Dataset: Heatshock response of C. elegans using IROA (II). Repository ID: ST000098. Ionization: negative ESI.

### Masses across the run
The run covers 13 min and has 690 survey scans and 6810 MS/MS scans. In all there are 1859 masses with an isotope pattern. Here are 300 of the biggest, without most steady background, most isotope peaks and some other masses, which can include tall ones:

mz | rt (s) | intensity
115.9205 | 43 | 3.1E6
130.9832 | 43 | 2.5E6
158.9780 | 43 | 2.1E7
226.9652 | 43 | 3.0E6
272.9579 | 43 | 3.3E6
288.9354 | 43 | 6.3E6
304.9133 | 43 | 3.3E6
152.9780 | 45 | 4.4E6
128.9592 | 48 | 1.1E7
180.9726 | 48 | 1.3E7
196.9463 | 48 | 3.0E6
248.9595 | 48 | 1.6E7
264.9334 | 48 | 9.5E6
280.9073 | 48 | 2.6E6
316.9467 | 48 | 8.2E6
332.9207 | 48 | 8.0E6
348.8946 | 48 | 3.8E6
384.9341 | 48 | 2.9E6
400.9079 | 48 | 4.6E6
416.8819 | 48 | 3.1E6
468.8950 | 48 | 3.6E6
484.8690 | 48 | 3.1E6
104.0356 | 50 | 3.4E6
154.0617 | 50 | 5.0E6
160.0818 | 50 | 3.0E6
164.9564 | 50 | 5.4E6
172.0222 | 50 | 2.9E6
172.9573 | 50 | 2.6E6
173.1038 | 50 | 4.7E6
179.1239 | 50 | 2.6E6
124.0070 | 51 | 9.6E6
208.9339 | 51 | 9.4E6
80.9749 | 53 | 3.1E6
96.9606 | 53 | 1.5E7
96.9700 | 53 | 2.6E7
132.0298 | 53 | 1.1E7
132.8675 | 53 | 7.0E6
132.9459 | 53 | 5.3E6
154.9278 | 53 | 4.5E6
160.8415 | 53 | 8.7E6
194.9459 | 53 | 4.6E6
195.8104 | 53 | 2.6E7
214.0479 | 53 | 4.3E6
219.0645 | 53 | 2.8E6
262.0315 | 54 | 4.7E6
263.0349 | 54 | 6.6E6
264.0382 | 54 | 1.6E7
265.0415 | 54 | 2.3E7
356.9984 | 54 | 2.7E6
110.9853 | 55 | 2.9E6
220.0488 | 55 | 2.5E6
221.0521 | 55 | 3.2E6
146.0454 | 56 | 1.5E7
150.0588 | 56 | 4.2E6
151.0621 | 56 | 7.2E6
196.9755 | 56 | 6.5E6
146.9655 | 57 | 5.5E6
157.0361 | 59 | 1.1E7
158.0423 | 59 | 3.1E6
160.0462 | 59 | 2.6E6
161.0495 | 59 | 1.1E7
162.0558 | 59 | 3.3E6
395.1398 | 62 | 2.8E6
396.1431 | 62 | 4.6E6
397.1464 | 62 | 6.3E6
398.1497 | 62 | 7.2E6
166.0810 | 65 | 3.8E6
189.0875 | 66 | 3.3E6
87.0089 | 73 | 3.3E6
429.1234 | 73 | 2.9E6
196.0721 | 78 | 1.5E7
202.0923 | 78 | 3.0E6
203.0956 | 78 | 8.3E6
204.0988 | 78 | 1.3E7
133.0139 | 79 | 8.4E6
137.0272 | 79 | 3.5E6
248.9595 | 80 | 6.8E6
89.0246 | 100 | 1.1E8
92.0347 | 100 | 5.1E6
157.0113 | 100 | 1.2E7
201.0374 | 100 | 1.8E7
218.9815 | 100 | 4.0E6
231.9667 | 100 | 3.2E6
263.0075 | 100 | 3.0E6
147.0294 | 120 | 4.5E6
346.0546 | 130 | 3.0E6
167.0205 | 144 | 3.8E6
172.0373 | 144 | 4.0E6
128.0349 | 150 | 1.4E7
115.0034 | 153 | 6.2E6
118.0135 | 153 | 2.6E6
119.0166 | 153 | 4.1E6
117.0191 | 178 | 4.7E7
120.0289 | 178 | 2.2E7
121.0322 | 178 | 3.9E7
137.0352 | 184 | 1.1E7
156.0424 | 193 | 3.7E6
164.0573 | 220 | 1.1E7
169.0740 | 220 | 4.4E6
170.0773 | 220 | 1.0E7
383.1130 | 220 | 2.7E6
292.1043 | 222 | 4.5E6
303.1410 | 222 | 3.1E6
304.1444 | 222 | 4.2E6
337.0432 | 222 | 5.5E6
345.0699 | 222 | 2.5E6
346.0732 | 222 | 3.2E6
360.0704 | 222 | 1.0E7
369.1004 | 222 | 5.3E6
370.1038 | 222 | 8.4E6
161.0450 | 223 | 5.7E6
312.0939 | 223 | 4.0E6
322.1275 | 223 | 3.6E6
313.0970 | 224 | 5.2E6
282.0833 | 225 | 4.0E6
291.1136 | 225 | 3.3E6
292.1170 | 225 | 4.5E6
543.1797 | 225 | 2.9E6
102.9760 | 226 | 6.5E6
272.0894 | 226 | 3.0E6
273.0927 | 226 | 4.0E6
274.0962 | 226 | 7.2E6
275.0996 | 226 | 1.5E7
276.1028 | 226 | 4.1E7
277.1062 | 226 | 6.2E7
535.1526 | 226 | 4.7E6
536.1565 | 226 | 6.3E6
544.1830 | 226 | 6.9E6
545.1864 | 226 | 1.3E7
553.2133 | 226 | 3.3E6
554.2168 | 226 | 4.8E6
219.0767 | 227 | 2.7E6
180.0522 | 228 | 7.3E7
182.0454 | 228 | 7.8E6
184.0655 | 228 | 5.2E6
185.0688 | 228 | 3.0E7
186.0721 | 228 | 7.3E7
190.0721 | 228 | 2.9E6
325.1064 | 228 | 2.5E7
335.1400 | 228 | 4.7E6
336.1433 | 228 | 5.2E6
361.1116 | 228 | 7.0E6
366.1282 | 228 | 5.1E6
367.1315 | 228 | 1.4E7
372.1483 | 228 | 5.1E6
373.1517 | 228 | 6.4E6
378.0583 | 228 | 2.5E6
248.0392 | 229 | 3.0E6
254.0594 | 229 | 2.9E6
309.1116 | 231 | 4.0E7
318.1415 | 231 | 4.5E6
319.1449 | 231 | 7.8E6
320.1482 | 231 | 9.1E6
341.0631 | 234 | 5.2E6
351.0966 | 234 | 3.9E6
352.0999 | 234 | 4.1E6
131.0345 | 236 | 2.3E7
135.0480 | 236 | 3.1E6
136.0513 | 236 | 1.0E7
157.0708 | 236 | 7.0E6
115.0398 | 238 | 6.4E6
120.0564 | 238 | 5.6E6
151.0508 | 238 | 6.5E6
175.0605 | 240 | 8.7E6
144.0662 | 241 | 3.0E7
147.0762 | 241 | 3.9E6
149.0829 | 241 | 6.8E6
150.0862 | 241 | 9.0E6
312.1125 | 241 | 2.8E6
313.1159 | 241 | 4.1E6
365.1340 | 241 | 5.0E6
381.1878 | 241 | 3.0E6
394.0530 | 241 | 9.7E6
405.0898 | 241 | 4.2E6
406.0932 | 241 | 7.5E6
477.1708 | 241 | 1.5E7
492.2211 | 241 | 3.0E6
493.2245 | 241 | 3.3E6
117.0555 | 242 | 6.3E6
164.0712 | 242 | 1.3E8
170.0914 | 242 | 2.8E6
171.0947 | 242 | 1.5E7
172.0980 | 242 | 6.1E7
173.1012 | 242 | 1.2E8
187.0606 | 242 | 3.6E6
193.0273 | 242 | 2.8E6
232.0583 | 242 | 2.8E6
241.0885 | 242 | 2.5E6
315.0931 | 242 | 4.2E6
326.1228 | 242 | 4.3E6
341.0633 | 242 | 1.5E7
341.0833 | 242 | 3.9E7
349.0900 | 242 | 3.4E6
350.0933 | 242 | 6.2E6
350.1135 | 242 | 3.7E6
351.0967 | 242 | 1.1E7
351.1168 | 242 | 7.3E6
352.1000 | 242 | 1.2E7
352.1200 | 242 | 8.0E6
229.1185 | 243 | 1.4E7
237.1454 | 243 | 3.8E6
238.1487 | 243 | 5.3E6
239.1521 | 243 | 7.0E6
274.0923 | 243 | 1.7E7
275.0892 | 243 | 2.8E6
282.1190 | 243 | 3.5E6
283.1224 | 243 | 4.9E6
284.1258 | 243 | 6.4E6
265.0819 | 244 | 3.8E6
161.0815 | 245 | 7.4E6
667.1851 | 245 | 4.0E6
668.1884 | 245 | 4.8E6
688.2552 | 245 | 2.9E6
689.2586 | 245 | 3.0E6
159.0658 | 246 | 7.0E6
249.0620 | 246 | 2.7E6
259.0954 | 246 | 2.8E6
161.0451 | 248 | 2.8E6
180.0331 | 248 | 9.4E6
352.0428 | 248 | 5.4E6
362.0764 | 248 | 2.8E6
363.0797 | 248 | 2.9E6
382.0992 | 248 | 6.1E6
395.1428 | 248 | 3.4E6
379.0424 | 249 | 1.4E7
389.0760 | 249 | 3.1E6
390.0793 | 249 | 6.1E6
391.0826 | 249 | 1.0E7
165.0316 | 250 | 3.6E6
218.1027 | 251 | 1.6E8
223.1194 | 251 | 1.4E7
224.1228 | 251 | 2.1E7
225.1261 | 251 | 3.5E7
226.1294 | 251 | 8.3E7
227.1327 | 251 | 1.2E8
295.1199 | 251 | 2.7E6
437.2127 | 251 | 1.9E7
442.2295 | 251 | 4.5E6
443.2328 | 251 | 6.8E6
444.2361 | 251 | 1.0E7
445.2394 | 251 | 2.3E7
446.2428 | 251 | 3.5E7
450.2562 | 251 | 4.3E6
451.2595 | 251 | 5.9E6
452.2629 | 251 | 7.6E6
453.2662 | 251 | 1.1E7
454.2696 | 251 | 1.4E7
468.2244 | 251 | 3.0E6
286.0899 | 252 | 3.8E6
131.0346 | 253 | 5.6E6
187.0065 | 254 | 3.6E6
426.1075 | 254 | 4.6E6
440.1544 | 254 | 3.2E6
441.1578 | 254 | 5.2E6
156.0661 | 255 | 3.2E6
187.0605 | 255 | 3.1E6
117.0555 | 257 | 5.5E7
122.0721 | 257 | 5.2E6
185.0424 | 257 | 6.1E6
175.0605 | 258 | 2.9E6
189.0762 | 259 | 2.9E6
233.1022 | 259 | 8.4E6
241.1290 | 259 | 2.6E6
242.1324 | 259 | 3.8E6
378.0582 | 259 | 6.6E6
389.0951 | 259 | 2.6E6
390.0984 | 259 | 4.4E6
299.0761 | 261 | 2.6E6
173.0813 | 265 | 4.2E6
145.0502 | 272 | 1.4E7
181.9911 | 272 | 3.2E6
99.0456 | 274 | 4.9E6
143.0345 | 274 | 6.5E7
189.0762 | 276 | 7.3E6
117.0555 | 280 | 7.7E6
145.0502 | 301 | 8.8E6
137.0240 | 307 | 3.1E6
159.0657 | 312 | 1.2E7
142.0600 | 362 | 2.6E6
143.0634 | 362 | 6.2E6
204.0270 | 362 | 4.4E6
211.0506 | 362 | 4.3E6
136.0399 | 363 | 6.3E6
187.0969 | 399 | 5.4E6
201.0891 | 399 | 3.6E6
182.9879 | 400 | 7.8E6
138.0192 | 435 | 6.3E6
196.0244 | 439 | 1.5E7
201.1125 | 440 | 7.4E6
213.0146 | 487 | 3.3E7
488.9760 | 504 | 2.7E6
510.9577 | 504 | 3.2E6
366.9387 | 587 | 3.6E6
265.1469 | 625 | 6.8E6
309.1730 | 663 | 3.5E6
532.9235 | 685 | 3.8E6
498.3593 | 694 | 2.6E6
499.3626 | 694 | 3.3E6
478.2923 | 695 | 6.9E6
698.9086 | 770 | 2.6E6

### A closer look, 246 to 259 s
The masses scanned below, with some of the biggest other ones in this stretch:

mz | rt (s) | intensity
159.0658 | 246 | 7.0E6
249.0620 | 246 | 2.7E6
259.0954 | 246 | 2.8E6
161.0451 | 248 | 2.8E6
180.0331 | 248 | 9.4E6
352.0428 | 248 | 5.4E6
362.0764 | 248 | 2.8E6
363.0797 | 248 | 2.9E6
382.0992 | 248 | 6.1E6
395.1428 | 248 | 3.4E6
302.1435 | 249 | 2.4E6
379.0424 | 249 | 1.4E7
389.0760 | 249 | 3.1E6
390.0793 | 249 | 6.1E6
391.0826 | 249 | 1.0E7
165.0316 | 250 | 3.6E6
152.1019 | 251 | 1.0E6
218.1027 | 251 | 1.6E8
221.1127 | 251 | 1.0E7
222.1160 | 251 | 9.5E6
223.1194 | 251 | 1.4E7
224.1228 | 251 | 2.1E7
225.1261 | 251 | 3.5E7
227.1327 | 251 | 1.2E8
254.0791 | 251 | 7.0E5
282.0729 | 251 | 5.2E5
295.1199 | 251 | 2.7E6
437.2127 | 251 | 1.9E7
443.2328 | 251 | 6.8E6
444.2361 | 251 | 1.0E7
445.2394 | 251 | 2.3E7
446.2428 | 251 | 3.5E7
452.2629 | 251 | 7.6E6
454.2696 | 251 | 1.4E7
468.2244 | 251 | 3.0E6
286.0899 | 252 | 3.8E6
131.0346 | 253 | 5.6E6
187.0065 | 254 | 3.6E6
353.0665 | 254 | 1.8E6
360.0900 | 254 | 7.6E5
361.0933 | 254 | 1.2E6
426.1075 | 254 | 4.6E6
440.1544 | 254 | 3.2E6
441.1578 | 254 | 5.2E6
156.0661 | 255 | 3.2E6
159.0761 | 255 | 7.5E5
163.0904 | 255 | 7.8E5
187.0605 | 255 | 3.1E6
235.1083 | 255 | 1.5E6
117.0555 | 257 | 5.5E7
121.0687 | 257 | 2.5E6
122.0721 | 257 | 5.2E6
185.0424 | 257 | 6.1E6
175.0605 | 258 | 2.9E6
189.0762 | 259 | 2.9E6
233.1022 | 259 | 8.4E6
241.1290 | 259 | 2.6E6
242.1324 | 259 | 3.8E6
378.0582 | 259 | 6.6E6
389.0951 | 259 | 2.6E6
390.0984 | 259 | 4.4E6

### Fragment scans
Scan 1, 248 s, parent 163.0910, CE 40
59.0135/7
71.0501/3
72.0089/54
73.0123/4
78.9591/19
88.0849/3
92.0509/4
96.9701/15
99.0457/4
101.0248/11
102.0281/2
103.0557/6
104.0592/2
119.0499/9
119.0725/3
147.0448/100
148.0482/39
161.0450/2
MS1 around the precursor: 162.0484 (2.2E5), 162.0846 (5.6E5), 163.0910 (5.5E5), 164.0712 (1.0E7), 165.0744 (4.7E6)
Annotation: No formula scored well. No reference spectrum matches.

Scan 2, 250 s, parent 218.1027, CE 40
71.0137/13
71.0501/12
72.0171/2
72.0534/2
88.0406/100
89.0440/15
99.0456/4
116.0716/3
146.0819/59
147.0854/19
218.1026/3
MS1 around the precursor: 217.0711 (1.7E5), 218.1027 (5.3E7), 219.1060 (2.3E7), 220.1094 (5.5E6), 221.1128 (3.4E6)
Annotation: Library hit: pantothenic acid; C9H17NO5; [M-H]-; CC(C)(CO)C(O)C(=O)NCCC(=O)O. Stereochemistry is not determined. (Organic oxygen compounds / Organooxygen compounds).
Peaks:
  71.0137 C3H3O2- loss of C6H13NO3
  71.0501 C4H7O- (*C(C)(C)CO)
  88.0406 C3H6NO2- loss of C6H10O3
  99.0456 C5H7O2- loss of C4H9NO3
  116.0716 C5H10NO2- loss of C4H6O3
  146.0819 C6H12NO3- (*NC(=O)C(O)C(C)(C)CO)
  218.1026 C9H16NO5- precursor

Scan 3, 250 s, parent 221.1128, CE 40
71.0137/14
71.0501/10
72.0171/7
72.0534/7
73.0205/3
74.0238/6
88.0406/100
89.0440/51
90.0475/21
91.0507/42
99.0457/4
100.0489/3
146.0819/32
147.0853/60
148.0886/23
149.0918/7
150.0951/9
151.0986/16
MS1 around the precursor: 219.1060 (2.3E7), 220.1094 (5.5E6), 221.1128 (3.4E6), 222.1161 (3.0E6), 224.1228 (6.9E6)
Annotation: Losses from the precursor: C2H5NO2 to 146.0819. No formula scored well. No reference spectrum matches.

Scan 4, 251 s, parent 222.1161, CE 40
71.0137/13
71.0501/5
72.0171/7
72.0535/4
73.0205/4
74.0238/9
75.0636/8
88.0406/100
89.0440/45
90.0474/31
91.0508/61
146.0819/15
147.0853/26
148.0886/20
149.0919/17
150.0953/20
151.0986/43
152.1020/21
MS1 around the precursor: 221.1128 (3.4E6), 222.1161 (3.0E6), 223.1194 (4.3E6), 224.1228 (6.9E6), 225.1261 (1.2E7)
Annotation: Losses from the precursor: C2H5NO2 to 147.0853. No formula scored well. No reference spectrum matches.

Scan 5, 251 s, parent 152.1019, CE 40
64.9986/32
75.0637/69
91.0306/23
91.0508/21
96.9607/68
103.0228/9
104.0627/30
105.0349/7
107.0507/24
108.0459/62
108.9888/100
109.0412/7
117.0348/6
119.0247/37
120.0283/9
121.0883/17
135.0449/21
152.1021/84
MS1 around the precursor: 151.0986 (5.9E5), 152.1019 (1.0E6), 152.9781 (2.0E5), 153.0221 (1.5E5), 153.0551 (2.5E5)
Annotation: No formula scored well. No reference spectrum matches.

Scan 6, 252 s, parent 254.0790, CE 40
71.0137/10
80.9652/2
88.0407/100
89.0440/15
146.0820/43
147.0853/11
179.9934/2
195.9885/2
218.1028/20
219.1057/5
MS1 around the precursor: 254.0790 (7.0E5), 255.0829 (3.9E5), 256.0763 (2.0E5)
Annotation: Appears at about the same time as scan 2, and the two masses fit one molecule, C9H17NO5, as [M-H]- there and [M+Cl]- here. From this scan alone: Losses from the precursor: HCl to 218.1028. No formula scored well. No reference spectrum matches.

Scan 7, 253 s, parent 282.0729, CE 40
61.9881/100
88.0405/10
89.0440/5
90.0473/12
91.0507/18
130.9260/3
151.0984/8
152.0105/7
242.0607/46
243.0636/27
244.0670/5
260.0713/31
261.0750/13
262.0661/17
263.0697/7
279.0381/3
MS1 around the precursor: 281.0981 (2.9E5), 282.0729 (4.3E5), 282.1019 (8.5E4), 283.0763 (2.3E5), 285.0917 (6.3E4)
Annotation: No formula scored well. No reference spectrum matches.

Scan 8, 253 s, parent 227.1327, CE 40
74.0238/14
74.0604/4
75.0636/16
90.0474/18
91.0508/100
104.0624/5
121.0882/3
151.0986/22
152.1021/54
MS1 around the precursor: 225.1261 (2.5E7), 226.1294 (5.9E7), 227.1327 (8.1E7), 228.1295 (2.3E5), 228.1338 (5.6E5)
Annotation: Losses from the precursor: C2H5NO2 to 152.1021. No formula scored well. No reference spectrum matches.

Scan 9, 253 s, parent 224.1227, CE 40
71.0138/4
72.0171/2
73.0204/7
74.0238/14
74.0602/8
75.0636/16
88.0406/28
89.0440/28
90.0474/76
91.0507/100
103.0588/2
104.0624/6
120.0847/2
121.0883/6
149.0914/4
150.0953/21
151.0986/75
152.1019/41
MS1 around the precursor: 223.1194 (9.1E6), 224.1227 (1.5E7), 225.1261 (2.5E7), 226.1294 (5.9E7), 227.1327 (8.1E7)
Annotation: No formula scored well. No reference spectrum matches.

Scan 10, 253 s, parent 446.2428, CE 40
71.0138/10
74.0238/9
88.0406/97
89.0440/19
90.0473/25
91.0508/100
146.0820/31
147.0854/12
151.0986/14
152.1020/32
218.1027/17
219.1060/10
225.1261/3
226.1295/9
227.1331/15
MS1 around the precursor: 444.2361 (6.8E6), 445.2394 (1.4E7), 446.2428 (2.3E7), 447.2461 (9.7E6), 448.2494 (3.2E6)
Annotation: No formula scored well. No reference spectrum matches.

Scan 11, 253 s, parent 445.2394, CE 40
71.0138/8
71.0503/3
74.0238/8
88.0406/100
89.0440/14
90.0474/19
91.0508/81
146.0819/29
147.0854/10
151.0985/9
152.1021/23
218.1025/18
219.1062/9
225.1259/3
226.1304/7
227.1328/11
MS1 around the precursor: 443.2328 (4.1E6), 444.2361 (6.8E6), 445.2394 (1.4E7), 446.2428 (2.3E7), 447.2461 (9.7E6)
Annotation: No formula scored well. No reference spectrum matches.

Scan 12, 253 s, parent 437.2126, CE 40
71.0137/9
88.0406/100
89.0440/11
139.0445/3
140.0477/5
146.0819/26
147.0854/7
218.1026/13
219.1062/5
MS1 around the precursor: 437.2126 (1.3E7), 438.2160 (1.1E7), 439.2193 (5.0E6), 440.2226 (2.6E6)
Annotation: Comes out with scan 2, and the two masses fit one molecule, C9H17NO5, as [M-H]- there and [2M-H]- here. Level 3: C9H17NO5 | [2M-H]- | pantothenic acid or isomer | CC(C)(CO)C(O)C(=O)NCCC(=O)O. Belongs to Organic oxygen compounds / Organooxygen compounds.
Peaks:
  71.0137 C3H3O2-
  88.0406 C3H6NO2-
  146.0819 C6H12NO3-
  218.1026 C9H16NO5-

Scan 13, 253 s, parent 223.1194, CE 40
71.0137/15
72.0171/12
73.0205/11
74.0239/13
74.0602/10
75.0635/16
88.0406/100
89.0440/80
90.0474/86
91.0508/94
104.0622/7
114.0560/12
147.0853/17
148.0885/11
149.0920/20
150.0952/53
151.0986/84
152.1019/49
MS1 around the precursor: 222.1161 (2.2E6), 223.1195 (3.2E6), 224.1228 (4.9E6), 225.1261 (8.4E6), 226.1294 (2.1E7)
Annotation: Losses from the precursor: C2H5NO2 to 148.0885. No formula scored well. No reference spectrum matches.

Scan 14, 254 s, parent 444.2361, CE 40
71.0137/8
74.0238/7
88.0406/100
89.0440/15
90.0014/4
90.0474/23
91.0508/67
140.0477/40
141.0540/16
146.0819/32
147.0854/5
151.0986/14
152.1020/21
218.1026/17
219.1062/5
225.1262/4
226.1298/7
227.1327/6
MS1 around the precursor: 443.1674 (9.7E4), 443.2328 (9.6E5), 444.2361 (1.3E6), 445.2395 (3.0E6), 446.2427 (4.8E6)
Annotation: No formula scored well. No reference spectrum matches.

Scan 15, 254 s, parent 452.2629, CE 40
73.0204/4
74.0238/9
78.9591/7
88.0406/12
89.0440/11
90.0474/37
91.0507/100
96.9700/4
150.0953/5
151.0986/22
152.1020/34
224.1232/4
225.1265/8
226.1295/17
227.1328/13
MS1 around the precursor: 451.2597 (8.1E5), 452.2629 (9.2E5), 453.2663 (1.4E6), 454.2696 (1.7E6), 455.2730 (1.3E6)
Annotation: No formula scored well. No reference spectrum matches.

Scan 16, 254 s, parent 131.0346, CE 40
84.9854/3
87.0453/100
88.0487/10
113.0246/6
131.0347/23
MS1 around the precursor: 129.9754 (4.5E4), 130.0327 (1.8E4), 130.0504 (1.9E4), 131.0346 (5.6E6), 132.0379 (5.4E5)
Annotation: Ion C5H7O4-, likely [M-H]- of C5H8O4; structure open. Confidence 1.00. Class: Fatty Acyls.
Chance of each structure for C5H8O4 [M-H]-:
  Methylsuccinic acid, CC(CC(=O)O)C(=O)O: 0.33
  Glutaric acid, O=C(O)CCCC(=O)O: 0.16
  not listed: 0.51
Peaks:
  87.0453 C4H7O2- loss of CO2
  113.0246 C5H5O3- loss of H2O
  131.0347 C5H7O4- precursor

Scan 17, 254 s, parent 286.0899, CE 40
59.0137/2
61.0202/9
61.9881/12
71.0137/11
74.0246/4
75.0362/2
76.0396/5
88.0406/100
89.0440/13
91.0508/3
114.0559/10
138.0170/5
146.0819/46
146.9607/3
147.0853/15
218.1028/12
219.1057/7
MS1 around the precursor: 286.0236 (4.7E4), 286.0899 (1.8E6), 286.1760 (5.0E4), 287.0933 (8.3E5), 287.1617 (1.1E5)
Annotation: Elutes with scan 2, and the two masses fit one molecule, C9H17NO5, as [M-H]- there and [M-H+HCOONa]- here. Without that clue: No formula scored well. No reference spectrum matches.

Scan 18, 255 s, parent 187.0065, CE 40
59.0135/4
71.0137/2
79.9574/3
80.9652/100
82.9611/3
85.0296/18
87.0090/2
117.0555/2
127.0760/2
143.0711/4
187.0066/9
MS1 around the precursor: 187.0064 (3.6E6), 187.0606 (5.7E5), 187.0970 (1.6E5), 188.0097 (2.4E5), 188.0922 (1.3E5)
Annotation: Ion C7H7O4S-, likely [M-H]- of C7H8O4S; structure open. Confidence 0.99.
Peaks:
  80.9652 HO3S- loss of C7H6O
  85.0296 C4H5O2- loss of C3H2O2S
  187.0066 C7H7O4S- precursor

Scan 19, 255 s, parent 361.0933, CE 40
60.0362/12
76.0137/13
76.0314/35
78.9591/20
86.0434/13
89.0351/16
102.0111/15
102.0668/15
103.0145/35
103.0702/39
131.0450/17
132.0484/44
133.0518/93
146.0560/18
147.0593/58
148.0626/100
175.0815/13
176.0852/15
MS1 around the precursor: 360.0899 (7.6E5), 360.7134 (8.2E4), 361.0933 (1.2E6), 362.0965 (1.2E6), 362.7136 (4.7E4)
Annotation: No formula scored well. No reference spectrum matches.

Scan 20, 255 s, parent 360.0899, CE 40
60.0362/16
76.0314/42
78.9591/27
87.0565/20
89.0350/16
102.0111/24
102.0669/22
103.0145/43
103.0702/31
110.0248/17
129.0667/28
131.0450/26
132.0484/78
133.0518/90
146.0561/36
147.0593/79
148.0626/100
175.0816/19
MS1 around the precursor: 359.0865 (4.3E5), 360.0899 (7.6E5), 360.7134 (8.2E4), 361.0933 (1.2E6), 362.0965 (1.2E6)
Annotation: No formula scored well. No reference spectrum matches.

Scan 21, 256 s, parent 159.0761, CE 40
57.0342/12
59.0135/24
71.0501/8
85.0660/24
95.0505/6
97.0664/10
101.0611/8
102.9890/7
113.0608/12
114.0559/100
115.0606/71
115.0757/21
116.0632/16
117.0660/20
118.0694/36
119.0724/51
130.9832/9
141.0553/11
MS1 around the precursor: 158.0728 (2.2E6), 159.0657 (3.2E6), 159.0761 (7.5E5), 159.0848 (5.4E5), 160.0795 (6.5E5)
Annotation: Losses from the precursor: CH3NO to 114.0559. No formula scored well. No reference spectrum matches. The spectrum may be mixed.

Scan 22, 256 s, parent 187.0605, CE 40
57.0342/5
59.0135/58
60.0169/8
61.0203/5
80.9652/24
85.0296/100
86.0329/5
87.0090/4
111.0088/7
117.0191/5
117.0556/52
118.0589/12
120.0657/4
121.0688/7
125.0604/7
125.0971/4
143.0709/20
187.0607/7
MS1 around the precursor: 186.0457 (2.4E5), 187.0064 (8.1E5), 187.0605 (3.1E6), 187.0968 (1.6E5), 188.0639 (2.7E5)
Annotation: Ion C8H11O5-, likely [M-H]- of C8H12O5; structure open. Confidence 0.84.
Peaks:
  57.0342 C3H5O- loss of C5H6O4
  59.0135 C2H3O2- loss of C6H8O3
  85.0296 C4H5O2- loss of C4H6O3
  111.0088 C5H3O3- loss of C3H8O2
  117.0191 C4H5O4- loss of C4H6O
  117.0556 C5H9O3- loss of C3H2O2
  125.0604 C7H9O2- loss of CH2O3
  143.0709 C7H11O3- loss of CO2
  187.0607 C8H11O5- precursor

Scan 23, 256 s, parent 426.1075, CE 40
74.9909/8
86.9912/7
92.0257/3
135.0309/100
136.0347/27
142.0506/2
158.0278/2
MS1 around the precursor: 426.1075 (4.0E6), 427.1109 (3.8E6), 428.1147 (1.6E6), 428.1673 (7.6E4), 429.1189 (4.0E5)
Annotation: No formula scored well. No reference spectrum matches.

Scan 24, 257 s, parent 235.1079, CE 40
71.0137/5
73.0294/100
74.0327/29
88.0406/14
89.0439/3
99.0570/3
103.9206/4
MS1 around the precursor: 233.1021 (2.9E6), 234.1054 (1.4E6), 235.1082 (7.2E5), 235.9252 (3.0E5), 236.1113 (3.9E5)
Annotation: No formula scored well. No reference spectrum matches.

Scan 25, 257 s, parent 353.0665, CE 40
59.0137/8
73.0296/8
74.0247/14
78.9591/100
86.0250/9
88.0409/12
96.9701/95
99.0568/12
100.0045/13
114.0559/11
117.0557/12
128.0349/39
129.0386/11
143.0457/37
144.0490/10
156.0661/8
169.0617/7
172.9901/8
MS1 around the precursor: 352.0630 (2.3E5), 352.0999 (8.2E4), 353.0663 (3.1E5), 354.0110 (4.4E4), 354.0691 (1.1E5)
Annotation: No formula scored well. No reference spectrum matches.

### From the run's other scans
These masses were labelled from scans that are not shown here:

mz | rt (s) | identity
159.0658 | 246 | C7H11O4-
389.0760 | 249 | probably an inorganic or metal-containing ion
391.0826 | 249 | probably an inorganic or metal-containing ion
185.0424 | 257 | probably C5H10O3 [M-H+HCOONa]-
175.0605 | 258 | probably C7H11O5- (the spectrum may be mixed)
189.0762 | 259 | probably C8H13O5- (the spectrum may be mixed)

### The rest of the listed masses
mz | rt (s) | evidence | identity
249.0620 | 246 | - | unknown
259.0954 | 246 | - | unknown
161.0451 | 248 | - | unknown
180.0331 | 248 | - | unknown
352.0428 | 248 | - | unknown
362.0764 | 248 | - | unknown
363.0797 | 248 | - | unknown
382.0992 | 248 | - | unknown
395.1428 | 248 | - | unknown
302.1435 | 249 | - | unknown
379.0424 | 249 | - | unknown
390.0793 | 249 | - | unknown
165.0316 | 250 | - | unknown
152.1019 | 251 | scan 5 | unknown
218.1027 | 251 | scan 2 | putatively pantothenic acid, C9H17NO5 [M-H]-
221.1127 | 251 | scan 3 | unknown
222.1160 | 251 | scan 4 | unknown
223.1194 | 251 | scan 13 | unknown
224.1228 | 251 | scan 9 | unknown
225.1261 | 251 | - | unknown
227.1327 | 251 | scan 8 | unknown
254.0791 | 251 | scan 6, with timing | probably [M+Cl]- of the molecule that gives 218.1027 (putatively pantothenic acid)
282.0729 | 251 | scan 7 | unknown
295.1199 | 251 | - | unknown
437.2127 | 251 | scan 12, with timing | probably [2M-H]- of the molecule that gives 218.1027 (putatively pantothenic acid)
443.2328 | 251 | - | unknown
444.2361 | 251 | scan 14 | unknown
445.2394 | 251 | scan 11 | unknown
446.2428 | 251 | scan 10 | unknown
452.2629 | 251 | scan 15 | unknown
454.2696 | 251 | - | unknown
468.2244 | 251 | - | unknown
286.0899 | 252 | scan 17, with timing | probably [M-H+HCOONa]- of the molecule that gives 218.1027 (putatively pantothenic acid)
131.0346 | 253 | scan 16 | probably C5H8O4 [M-H]-
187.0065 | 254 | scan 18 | probably C7H8O4S [M-H]-
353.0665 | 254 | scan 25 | unknown
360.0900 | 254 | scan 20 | unknown
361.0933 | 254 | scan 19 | unknown
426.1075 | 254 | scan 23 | unknown
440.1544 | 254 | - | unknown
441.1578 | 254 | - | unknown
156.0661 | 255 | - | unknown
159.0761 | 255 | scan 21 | unknown
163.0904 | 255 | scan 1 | unknown
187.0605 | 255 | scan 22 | probably C8H12O5 [M-H]-
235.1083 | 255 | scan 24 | unknown
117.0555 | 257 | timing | probably [M-H]- of the molecule that gives 185.0424 (C5H10O3)
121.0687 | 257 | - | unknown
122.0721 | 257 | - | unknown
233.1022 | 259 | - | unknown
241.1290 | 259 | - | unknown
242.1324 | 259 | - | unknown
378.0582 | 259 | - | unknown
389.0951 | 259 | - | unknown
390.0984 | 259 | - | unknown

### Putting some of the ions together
- At 251 s, 4 masses probably come from one molecule, putatively pantothenic acid (C9H17NO5): 218.1027 [M-H]-, 254.0791 [M+Cl]-, 286.0899 [M-H+HCOONa]- and 437.2127 [2M-H]-.
- At 257 s, 2 masses probably come from one molecule, C5H10O3: 185.0424 [M-H+HCOONa]- and 117.0555 [M-H]-.